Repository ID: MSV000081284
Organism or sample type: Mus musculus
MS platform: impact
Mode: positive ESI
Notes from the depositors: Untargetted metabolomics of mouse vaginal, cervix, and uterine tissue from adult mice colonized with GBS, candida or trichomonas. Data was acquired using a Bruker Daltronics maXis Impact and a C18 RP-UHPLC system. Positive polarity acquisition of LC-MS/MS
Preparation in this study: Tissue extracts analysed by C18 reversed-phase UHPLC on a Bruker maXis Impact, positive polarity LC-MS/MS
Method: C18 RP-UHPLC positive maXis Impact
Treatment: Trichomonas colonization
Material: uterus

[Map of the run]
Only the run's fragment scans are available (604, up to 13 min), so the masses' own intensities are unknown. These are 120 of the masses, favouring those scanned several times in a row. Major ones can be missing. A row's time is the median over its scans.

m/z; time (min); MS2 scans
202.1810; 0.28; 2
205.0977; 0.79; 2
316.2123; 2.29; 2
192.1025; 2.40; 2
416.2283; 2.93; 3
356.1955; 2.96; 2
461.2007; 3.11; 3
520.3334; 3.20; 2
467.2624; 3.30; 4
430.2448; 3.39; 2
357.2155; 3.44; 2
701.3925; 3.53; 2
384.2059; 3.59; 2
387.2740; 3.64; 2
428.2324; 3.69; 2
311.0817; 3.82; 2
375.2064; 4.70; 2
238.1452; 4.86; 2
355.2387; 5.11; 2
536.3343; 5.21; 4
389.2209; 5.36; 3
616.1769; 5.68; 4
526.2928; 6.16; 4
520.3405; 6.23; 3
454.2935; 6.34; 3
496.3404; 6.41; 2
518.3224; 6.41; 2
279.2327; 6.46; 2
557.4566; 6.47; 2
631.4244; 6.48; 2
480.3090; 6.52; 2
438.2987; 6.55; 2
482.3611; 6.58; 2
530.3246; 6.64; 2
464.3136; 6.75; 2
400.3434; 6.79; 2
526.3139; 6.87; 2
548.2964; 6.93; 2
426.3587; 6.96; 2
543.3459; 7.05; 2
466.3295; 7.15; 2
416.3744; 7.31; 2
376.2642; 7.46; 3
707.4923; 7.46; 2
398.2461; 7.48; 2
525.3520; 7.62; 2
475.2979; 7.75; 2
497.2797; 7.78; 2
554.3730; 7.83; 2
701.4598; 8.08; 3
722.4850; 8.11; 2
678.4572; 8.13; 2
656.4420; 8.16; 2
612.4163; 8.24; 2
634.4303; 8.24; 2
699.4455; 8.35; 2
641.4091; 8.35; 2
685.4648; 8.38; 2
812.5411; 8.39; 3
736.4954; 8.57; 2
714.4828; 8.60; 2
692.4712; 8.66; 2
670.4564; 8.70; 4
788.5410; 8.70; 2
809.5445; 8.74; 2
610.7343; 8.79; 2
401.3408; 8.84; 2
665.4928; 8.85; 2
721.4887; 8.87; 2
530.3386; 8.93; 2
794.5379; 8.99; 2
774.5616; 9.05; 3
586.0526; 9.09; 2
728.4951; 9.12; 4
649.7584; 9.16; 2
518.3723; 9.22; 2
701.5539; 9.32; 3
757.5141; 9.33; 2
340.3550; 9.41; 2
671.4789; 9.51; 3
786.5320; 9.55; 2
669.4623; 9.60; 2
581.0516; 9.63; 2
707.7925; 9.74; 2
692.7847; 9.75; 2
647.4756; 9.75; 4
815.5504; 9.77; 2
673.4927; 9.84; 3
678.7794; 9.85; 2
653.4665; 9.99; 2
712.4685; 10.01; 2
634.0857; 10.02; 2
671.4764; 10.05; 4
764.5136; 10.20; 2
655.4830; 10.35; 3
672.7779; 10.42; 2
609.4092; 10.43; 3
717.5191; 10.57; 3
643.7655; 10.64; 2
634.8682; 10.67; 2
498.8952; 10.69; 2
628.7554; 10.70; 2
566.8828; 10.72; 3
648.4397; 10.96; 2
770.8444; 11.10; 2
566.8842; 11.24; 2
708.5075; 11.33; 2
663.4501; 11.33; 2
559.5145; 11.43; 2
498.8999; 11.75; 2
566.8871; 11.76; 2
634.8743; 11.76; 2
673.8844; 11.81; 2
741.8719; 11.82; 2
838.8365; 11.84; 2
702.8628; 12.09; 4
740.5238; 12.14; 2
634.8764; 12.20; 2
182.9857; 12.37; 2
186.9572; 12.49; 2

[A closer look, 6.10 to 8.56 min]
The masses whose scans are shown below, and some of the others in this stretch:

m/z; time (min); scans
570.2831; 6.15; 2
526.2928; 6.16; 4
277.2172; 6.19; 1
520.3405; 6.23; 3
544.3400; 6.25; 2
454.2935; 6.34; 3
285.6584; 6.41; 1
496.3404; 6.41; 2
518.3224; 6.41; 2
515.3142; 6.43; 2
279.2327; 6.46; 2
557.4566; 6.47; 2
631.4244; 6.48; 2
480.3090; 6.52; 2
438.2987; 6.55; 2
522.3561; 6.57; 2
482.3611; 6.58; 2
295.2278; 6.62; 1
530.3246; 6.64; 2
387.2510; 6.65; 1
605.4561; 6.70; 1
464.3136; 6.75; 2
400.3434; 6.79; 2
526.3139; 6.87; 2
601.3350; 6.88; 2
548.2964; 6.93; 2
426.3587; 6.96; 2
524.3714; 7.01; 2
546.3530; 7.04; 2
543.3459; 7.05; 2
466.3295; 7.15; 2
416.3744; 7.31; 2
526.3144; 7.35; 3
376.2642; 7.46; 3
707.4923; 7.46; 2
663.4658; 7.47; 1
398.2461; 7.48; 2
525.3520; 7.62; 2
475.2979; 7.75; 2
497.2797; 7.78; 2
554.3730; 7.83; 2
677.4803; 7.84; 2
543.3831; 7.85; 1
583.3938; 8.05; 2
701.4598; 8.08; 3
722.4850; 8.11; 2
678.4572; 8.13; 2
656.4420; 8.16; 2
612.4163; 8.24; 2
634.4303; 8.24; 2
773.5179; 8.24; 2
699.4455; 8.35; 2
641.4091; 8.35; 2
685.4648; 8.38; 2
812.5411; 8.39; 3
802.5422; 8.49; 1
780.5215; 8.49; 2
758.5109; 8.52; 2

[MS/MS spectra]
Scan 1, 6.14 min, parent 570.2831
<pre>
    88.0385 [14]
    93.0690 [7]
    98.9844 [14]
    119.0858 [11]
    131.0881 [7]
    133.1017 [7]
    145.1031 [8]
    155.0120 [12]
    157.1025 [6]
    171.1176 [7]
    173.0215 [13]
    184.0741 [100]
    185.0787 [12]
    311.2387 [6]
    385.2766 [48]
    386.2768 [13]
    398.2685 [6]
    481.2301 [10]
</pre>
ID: Probably LPS 22:6, C28H44NO9P, as [M+H]+.
Fragment ions:
- 98.9844 H4O4P+
- 119.0858 C9H11+
- 133.1017 C10H13+
- 155.0120 C3H8O5P+
- 157.1025 C12H13+
- 171.1176 C13H15+
- 173.0215 C3H10O6P+
- 184.0741 C5H15NO4P+
- 311.2387 C22H31O+
- 385.2766 C25H37O3+

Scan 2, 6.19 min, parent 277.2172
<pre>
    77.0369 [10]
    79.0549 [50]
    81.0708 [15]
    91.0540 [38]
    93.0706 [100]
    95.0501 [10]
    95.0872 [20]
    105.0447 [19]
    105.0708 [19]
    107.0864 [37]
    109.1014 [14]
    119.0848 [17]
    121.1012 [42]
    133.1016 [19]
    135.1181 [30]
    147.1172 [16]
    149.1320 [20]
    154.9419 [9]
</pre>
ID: Ion formula C18H29O2+; adduct and structure open. Likely class: Fatty Acyls.
Fragment ions:
- 79.0549 C6H7+
- 81.0708 C6H9+
- 91.0540 C7H7+
- 93.0706 C7H9+
- 95.0501 C6H7O+
- 105.0708 C8H9+
- 107.0864 C8H11+
- 109.1014 C8H13+
- 121.1012 C9H13+
- 133.1016 C10H13+
- 135.1181 C10H15+
- 147.1172 C11H15+

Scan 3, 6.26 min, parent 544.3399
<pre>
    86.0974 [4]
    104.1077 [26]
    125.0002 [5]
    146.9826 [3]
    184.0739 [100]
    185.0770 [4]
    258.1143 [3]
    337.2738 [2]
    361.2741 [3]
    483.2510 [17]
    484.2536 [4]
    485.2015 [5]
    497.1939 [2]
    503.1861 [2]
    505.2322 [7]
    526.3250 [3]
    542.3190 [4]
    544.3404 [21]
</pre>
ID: Probably LPC 20:4, C28H50NO7P, as [M+H]+.
Fragment ions:
- 86.0974 C5H12N+
- 104.1077 C5H14NO+
- 125.0002 C2H6O4P+
- 184.0739 C5H15NO4P+
- 544.3404 C28H51NO7P+ precursor

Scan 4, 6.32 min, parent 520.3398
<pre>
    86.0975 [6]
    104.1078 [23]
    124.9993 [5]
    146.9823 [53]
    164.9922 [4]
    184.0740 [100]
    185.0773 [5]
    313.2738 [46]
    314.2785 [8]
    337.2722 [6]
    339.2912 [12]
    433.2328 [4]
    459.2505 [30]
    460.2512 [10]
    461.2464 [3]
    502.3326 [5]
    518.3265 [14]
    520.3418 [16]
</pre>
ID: A weak lead: LPC 18:2, C26H50NO7P, [M+H]+.
Fragment ions:
- 86.0975 C5H12N+
- 104.1078 C5H14NO+
- 184.0740 C5H15NO4P+
- 313.2738 C19H37O3+
- 339.2912 C21H39O3+
- 502.3326 C26H49NO6P+
- 520.3418 C26H51NO7P+ precursor

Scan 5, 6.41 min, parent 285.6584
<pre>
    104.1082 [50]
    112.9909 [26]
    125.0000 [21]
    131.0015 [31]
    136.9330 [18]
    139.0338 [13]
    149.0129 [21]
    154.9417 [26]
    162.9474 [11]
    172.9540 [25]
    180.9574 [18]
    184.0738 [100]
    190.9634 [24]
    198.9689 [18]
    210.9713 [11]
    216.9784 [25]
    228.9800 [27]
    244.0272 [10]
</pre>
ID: Likely inorganic or metal-containing ion. This scan alone may not settle the call.

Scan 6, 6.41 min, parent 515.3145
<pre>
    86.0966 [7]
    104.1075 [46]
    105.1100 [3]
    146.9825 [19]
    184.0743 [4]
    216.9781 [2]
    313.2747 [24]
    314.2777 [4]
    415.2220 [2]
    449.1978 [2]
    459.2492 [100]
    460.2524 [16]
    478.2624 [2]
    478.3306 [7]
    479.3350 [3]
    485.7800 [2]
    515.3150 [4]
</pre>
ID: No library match. Formula: undetermined. Low-mass fragments fit 104.1075 C5H14NO+, 86.0966 C5H12N+. Commonly read as 104.1075 (choline), though other structures fit.

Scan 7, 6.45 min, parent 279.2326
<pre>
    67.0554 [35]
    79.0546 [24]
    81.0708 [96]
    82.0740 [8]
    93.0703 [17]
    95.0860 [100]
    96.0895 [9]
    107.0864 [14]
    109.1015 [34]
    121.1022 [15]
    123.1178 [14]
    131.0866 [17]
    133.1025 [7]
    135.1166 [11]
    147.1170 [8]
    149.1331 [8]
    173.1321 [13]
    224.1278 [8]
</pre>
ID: Lipid FA 18:3 (C18H30O2, [M+H]+), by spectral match.
Fragment ions:
- 67.0554 C5H7+
- 79.0546 C6H7+
- 81.0708 C6H9+
- 93.0703 C7H9+
- 95.0860 C7H11+
- 107.0864 C8H11+
- 109.1015 C8H13+
- 121.1022 C9H13+
- 123.1178 C9H15+
- 131.0866 C10H11+
- 133.1025 C10H13+
- 135.1166 C10H15+
- 147.1170 C11H15+
- 149.1331 C11H17+

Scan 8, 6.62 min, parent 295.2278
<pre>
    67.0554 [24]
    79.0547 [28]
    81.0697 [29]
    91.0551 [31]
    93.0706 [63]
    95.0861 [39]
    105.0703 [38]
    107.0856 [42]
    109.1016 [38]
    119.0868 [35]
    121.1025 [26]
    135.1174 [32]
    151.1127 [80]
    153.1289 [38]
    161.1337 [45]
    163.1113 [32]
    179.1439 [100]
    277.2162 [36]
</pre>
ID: Ion formula C18H31O3+; adduct and structure open.
Fragment ions:
- 67.0554 C5H7+
- 79.0547 C6H7+
- 81.0697 C6H9+
- 91.0551 C7H7+
- 93.0706 C7H9+
- 95.0861 C7H11+
- 105.0703 C8H9+
- 107.0856 C8H11+
- 109.1016 C8H13+
- 119.0868 C9H11+
- 121.1025 C9H13+
- 135.1174 C10H15+
- 151.1127 C10H15O+
- 153.1289 C10H17O+
- 161.1337 C12H17+
- 179.1439 C12H19O+
- 277.2162 C18H29O2+

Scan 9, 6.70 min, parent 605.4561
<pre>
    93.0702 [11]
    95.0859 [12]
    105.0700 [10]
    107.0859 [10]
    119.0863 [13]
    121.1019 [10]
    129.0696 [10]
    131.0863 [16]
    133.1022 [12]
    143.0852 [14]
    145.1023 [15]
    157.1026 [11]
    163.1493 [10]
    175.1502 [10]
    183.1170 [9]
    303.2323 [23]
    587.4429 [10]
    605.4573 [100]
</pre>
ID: Ion formula C40H61O4+; adduct and structure open.
Fragment ions:
- 93.0702 C7H9+
- 95.0859 C7H11+
- 105.0700 C8H9+
- 107.0859 C8H11+
- 119.0863 C9H11+
- 121.1019 C9H13+
- 129.0696 C10H9+
- 131.0863 C10H11+
- 133.1022 C10H13+
- 143.0852 C11H11+
- 145.1023 C11H13+
- 157.1026 C12H13+
- 163.1493 C12H19+
- 183.1170 C14H15+
- 303.2323 C20H31O2+
- 605.4573 C40H61O4+ precursor

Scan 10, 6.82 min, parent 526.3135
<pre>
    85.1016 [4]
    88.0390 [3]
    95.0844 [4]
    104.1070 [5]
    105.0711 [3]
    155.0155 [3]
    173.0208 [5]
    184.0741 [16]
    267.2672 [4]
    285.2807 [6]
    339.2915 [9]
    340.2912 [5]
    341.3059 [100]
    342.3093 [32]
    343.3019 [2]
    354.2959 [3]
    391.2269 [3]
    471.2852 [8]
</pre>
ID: A weak lead: LPS 18:0, C24H48NO9P, [M+H]+.
Fragment ions:
- 85.1016 C6H13+
- 104.1070 C5H14NO+
- 173.0208 C3H10O6P+
- 184.0741 C5H15NO4P+
- 285.2807 C18H37O2+
- 339.2915 C21H39O3+
- 341.3059 C21H41O3+

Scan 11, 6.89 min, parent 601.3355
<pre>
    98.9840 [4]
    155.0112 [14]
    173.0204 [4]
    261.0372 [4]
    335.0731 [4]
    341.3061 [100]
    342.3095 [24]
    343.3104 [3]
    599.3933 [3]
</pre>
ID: Probably LPI 18:0, C27H53O12P, as [M+H]+.
Fragment ions:
- 155.0112 C3H8O5P+
- 261.0372 C6H14O9P+
- 335.0731 C9H20O11P+
- 341.3061 C21H41O3+

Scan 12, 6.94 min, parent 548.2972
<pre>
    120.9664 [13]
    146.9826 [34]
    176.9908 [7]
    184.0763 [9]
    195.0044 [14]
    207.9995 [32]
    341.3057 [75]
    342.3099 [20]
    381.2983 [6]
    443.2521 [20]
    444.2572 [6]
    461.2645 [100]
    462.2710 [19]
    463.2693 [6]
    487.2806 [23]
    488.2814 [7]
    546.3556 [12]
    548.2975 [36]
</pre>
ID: Comes out with scan 10, and the two masses fit one molecule, C24H48NO9P, as [M+H]+ there and [M+Na]+ here. A weak lead: LPS 18:0, C24H48NO9P, [M+Na]+.
Fragment ions:
- 146.9826 C2H5NaO4P+
- 184.0763 C12H10NO+
- 195.0044 C3H9NaO6P+
- 207.9995 C3H8NNaO6P+
- 341.3057 C21H41O3+
- 381.2983 C21H42NaO4+
- 461.2645 C21H43NaO7P+
- 487.2806 C23H45NaO7P+
- 548.2975 C24H48NNaO9P+ precursor

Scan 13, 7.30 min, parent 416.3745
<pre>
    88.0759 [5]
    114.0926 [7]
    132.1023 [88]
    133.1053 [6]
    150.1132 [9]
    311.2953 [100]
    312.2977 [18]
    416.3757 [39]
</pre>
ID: Tentatively CCCCCCCCCCCCCCCCCC(=O)OCCN(CCO)CCO or a related isomer (C24H49NO4, [M+H]+).
Fragment ions:
- 88.0759 C4H10NO+
- 114.0926 C6H12NO+
- 132.1023 C6H14NO2+
- 150.1132 C6H16NO3+
- 311.2953 C20H39O2+
- 416.3757 C24H50NO4+ precursor

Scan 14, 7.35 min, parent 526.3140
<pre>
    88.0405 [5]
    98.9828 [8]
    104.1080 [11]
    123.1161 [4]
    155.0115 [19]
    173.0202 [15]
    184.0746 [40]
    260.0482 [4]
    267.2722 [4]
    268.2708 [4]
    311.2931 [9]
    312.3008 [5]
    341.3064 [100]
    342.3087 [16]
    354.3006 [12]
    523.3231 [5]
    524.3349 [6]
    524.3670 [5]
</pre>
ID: A weak lead: LPS 18:0, C24H48NO9P, [M+H]+.
Fragment ions:
- 88.0405 C3H6NO2+
- 104.1080 C5H14NO+
- 155.0115 C3H8O5P+
- 184.0746 C5H15NO4P+
- 341.3064 C21H41O3+
- 354.3006 C21H40NO3+

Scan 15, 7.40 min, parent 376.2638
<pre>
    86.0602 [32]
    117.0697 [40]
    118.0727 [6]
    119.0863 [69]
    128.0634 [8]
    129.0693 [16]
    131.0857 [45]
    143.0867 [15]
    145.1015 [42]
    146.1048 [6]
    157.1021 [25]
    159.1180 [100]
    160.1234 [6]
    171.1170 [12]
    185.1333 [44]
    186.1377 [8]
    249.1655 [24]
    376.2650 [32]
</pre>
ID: Ion C26H34NO+, likely [M+H]+ of C26H33NO; structure open.
Fragment ions:
- 86.0602 C4H8NO+
- 117.0697 C9H9+
- 119.0863 C9H11+
- 131.0857 C10H11+
- 143.0867 C11H11+
- 145.1015 C11H13+
- 157.1021 C12H13+
- 159.1180 C12H15+
- 171.1170 C13H15+
- 185.1333 C14H17+
- 249.1655 C19H21+
- 376.2650 C26H34NO+ precursor

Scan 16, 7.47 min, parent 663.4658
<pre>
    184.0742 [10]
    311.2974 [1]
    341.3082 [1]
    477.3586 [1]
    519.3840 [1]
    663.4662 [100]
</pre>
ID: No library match. Formula candidates: C42H63O6+ 0.08.

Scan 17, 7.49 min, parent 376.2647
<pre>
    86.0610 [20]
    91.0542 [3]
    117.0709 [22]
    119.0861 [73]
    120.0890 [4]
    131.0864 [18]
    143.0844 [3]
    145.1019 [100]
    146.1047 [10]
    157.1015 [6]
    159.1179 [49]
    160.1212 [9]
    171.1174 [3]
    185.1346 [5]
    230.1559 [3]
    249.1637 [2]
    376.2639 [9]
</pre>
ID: Ion C26H34NO+, likely [M+H]+ of C26H33NO; structure open.
Fragment ions:
- 86.0610 C4H8NO+
- 117.0709 C9H9+
- 119.0861 C9H11+
- 131.0864 C10H11+
- 145.1019 C11H13+
- 157.1015 C12H13+
- 159.1179 C12H15+
- 376.2639 C26H34NO+ precursor

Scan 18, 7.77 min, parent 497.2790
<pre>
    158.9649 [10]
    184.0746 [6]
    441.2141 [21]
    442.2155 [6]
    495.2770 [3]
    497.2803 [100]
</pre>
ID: Best ion formula, uncertain: C24H41N4O5S+. This scan alone may not settle the call.

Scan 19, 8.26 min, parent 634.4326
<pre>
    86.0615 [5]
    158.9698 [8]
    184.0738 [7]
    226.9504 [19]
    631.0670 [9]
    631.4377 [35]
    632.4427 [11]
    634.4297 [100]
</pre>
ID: Best ion formula, uncertain: C36H60NO8+. This ion alone may not settle the call.

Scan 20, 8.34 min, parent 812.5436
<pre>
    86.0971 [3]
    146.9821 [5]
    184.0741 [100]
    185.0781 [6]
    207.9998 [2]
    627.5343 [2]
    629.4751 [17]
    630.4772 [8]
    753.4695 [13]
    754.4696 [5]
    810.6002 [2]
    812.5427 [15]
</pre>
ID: Best ion formula, uncertain: C42H80NNaO10P+. Likely class: Glycerophospholipids.
Fragment ions:
- 146.9821 C2H5NaO4P+
- 753.4695 C39H71NaO10P+
- 754.4696 C38H70NNaO10P+
- 812.5427 C42H80NNaO10P+ precursor

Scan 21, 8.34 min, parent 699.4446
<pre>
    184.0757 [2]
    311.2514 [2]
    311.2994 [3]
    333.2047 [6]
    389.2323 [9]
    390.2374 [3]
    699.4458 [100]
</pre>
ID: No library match. Formula candidates: C43H57F2N4O2+ 0.16.

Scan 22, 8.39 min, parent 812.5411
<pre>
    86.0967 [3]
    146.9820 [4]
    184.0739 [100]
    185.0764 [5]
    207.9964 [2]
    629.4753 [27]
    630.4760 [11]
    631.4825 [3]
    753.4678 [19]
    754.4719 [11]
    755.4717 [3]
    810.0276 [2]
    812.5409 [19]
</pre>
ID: Best ion formula, uncertain: C42H80NNaO10P+.
Fragment ions:
- 753.4678 C39H71NaO10P+
- 812.5409 C42H80NNaO10P+ precursor

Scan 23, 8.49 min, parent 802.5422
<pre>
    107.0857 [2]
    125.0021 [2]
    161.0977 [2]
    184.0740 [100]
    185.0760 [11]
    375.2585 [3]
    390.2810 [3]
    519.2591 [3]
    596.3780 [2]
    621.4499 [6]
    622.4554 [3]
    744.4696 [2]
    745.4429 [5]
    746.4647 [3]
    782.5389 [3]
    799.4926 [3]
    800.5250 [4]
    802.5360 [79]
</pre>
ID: PC 38:8, C46H76NO8P, [M+H]+; phosphatidylcholine by its class-specific fragments. Only the total of carbons and double bonds is known.
Fragment ions:
- 184.0740 C5H15NO4P+
- 621.4499 C33H66O8P+
- 802.5360 C46H77NO8P+ precursor

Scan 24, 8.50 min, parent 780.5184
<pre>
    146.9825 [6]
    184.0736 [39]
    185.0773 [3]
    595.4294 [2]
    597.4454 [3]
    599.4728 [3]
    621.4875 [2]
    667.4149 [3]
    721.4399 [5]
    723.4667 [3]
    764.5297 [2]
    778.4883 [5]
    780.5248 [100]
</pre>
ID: Best ion formula, uncertain: C43H75NO9P+.
Fragment ions:
- 184.0736 C5H15NO4P+
- 597.4454 C38H62O3P+
- 667.4149 C40H60O6P+
- 780.5248 C43H75NO9P+ precursor

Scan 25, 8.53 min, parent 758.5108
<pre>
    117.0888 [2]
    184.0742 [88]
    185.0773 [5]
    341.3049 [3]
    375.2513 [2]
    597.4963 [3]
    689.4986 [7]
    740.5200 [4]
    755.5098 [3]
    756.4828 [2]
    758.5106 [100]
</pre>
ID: Probably PC 36:7, C44H74NO8P, as [M+H-H2O]+. This scan alone may not settle the call.
Fragment ions:
- 184.0742 C5H15NO4P+
- 758.5106 C44H73NO7P+ precursor

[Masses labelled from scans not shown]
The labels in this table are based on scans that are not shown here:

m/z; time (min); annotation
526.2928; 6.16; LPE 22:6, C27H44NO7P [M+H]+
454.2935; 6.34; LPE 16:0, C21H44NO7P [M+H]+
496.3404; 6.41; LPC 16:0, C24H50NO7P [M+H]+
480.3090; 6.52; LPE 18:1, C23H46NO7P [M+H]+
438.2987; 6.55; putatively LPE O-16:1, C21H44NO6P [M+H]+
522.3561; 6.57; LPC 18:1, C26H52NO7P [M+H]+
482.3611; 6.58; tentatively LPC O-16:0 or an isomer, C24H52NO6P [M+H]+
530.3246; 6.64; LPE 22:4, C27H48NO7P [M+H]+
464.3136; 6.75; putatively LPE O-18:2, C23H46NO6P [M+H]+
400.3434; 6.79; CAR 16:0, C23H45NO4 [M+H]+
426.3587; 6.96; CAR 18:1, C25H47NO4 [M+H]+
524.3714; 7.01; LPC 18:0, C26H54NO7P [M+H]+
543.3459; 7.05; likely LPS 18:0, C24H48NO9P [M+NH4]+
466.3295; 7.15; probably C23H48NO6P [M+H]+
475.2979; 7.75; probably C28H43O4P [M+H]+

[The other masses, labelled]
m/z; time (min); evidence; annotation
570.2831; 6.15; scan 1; likely LPS 22:6, C28H44NO9P [M+H]+
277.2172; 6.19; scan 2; C18H29O2+
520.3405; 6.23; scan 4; tentatively LPC 18:2, C26H50NO7P [M+H]+
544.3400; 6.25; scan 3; likely LPC 20:4, C28H50NO7P [M+H]+
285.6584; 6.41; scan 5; probably an inorganic or metal-containing ion
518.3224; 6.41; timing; probably [M+Na]+ of the molecule that gives 496.3404 (LPC 16:0)
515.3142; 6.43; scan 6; no label
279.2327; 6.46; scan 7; putatively FA 18:3, C18H30O2 [M+H]+
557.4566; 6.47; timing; probably [2M+H]+ of the molecule that gives 279.2327 (putatively FA 18:3)
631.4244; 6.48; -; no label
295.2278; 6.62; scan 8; C18H31O3+
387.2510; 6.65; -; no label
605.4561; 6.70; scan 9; C40H61O4+
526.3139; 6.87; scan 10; tentatively LPS 18:0, C24H48NO9P [M+H]+
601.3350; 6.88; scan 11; likely LPI 18:0, C27H53O12P [M+H]+
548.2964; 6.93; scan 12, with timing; probably [M+Na]+ of the molecule that gives 526.3139 (tentatively LPS 18:0)
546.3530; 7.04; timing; probably [M+Na]+ of the molecule that gives 524.3714 (LPC 18:0)
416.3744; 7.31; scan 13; tentatively CCCCCCCCCCCCCCCCCC(=O)OCCN(CCO)CCO or an isomer, C24H49NO4 [M+H]+, usually a lab contaminant
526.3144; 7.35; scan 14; tentatively LPS 18:0, C24H48NO9P [M+H]+
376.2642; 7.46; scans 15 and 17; probably C26H33NO [M+H]+
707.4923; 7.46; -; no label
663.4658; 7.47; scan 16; no label
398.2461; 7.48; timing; probably [M+Na]+ of the molecule that gives 376.2642 (C26H33NO)
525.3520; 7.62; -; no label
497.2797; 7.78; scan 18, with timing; tentatively C24H41N4O5S+, though it may just be [M+Na]+ of the molecule that gives 475.2979 (C28H43O4P)
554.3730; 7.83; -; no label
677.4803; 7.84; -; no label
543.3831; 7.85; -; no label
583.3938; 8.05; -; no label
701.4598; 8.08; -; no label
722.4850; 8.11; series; probably a PEG-type polymer or detergent, in a series with steps of C2H4O
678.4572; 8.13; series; probably a PEG-type polymer or detergent, in a series with steps of C2H4O
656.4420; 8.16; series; probably a PEG-type polymer or detergent, in a series with steps of C2H4O
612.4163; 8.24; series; probably a PEG-type polymer or detergent, in a series with steps of C2H4O
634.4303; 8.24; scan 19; tentatively C36H60NO8+, in a PEG-type series, so probably a contaminant
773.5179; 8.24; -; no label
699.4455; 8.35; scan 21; no label
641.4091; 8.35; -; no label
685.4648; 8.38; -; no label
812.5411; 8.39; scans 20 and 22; tentatively C42H80NNaO10P+
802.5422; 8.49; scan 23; PC 38:8, C46H76NO8P [M+H]+
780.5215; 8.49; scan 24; tentatively C43H75NO9P+, in a PEG-type series, so probably a contaminant
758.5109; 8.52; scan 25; likely PC 36:7, C44H74NO8P [M+H-H2O]+, though it lies in a PEG-type series

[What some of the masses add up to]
- At 6.41 min, 2 masses probably come from one molecule, LPC 16:0 (C24H50NO7P): 496.3404 [M+H]+ and 518.3224 [M+Na]+.
- At 6.46 min, 2 masses probably come from one molecule, putatively FA 18:3 (C18H30O2): 279.2327 [M+H]+ and 557.4566 [2M+H]+.
- At 6.87 min, 2 masses probably come from one molecule, tentatively LPS 18:0 (C24H48NO9P): 526.3139 [M+H]+ and 548.2964 [M+Na]+.
- At 7.01 min, 2 masses probably come from one molecule, LPC 18:0 (C26H54NO7P): 524.3714 [M+H]+ and 546.3530 [M+Na]+.
- At 7.46 min, 2 masses probably come from one molecule, C26H33NO: 376.2642 [M+H]+ and 398.2461 [M+Na]+.